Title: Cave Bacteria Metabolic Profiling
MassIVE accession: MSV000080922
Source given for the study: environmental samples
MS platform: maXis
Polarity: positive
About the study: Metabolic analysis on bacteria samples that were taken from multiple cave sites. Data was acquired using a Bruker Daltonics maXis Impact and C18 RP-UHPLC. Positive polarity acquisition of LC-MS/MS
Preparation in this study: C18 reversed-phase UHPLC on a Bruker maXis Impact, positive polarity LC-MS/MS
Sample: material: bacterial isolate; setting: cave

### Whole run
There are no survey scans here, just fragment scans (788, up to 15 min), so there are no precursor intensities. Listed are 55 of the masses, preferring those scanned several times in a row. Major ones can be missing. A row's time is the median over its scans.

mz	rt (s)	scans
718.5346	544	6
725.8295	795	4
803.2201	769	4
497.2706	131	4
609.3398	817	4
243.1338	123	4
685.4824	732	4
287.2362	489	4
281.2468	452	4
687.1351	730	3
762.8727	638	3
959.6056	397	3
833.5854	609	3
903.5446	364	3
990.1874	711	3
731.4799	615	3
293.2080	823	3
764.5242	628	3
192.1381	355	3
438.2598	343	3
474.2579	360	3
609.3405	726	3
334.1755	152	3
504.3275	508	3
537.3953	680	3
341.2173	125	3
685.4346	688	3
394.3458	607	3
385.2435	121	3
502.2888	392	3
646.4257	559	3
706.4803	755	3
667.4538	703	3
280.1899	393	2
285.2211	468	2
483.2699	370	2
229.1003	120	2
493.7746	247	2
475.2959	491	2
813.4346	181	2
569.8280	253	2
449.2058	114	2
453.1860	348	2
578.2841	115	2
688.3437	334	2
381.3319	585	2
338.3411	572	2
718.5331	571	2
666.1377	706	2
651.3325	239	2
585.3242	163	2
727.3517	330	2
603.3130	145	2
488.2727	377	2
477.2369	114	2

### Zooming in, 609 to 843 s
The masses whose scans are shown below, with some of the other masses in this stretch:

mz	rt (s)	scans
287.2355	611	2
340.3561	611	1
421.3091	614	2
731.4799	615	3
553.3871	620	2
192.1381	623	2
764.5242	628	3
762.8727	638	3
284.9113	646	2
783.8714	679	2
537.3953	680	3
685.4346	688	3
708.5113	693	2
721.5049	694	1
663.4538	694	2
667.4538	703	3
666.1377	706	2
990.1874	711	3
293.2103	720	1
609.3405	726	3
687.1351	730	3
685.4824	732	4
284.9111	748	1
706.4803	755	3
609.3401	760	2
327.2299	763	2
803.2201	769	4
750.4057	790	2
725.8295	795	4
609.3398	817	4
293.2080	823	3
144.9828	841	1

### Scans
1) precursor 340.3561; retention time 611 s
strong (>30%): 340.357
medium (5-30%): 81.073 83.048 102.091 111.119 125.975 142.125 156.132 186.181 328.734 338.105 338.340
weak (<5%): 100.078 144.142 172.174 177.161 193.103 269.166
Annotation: Fragments with one fitting formula: 142.125 C8H16NO+, 100.078 C5H10NO+. No formula scored well. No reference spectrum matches.

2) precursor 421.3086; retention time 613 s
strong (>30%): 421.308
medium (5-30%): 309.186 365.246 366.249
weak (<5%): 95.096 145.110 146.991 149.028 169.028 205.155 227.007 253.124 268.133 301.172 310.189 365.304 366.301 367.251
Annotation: Precursor loses C4H8 to 365.246. No formula scored well. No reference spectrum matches.

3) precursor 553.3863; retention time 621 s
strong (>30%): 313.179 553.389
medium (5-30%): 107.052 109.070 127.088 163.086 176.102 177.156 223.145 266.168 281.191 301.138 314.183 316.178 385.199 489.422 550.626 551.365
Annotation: [M+Na]+ of C33H54O5; a weak lead is vitamin e succinate, Cc1c(C)c2c(c(C)c1OC(=O)CCC(=O)O)CCC(C)(CCCC(C)CCCC(C)CCCC(C)C)O2 or something close to it. This scan alone may not settle the call.
Peak assignments:
- 553.389: C33H54NaO5+ precursor
- 385.199: C21H30NaO5+
- 301.138: C16H22NaO4+

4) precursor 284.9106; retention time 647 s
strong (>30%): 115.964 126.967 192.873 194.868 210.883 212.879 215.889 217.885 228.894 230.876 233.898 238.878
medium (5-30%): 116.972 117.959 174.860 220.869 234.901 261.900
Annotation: Reads as inorganic or metal-containing ion.

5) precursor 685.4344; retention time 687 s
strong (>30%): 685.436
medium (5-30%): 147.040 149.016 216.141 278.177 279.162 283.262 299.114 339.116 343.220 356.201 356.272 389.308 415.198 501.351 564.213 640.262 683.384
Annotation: Best ion formula, uncertain: C42H63NaO4P+. Another ion of the same compound would help confirm this.

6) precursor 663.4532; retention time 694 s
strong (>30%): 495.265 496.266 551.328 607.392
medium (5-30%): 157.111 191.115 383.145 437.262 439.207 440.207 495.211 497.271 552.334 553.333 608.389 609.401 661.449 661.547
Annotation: [M+H]+ of C42H63O4P, probably Tris(2,4-di-tert-butylphenyl)phosphate, CC(C)(C)c1ccc(OP(=O)(Oc2ccc(C(C)(C)C)cc2C(C)(C)C)Oc2ccc(C(C)(C)C)cc2C(C)(C)C)c(C(C)(C)C)c1. Likely class: Organic phosphoric acids and derivatives.
Peak assignments:
- 609.401: C38H58O4P+ (C4H6 lost)
- 607.392: C38H56O4P+ (C4H8 lost)
- 551.328: C34H48O4P+
- 495.265: C30H40O4P+
- 439.207: C26H32O4P+
- 383.145: C22H24O4P+
Possible structures for C42H63O4P [M+H]+ (probability):
- Tris(2,4-di-tert-butylphenyl)phosphate, CC(C)(C)c1ccc(OP(=O)(Oc2ccc(C(C)(C)C)cc2C(C)(C)C)Oc2ccc(C(C)(C)C)cc2C(C)(C)C)c(C(C)(C)C)c1 0.80
- something else 0.20

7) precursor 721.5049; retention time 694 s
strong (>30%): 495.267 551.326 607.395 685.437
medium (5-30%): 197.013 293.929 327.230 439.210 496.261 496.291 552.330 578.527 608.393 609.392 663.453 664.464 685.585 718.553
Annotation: Best ion formula, uncertain: C44H70N2O4P+. Another ion of the same compound would help confirm this.
Peak assignments:
- 663.453: C42H64O4P+ (C2H6N2 lost)
- 608.393: C37H55NO4P+
- 607.395: C38H56O4P+
- 578.527: C40H68NO+
- 551.326: C34H48O4P+
- 496.261: C29H39NO4P+
- 495.267: C30H40O4P+
- 439.210: C25H32N2O3P+

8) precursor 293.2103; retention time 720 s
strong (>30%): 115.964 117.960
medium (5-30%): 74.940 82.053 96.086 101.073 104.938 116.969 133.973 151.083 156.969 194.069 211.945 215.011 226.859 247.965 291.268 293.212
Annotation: Fragments with one fitting formula: 101.073 C4H9N2O+. No formula scored well. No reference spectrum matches.

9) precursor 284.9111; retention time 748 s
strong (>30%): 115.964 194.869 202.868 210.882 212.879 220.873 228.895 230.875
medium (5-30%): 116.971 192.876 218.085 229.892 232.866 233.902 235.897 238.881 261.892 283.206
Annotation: Reads as inorganic or metal-containing ion. This scan alone may not settle the call.

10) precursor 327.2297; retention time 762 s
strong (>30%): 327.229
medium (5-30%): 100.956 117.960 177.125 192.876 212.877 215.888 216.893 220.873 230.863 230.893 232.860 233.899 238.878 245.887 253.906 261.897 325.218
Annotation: No formula scored well. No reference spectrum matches.

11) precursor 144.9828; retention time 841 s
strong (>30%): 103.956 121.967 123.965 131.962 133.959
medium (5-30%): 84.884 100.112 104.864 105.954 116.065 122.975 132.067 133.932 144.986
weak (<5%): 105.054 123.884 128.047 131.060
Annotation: Reads as inorganic or metal-containing ion.

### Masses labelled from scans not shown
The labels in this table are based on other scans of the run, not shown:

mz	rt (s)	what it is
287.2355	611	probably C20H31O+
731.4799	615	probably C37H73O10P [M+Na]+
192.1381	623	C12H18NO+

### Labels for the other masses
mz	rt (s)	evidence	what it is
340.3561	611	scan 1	unknown
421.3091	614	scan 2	unknown
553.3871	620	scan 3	tentatively vitamin e succinate or an isomer, C33H54O5 [M+Na]+
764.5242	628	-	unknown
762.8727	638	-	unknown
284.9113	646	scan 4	probably an inorganic or metal-containing ion
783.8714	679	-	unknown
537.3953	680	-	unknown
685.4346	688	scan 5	tentatively C42H63NaO4P+
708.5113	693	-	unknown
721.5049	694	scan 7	tentatively C44H70N2O4P+
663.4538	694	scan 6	likely Tris(2,4-di-tert-butylphenyl)phosphate, C42H63O4P [M+H]+, usually a lab contaminant
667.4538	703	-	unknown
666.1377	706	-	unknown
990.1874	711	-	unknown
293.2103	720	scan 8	unknown
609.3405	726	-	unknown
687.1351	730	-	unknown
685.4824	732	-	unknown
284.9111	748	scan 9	probably an inorganic or metal-containing ion
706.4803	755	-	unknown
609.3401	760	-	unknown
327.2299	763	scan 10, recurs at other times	unknown (perhaps background, or a peak's tail)
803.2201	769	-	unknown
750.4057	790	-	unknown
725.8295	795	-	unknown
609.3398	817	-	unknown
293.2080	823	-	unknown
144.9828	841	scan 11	probably an inorganic or metal-containing ion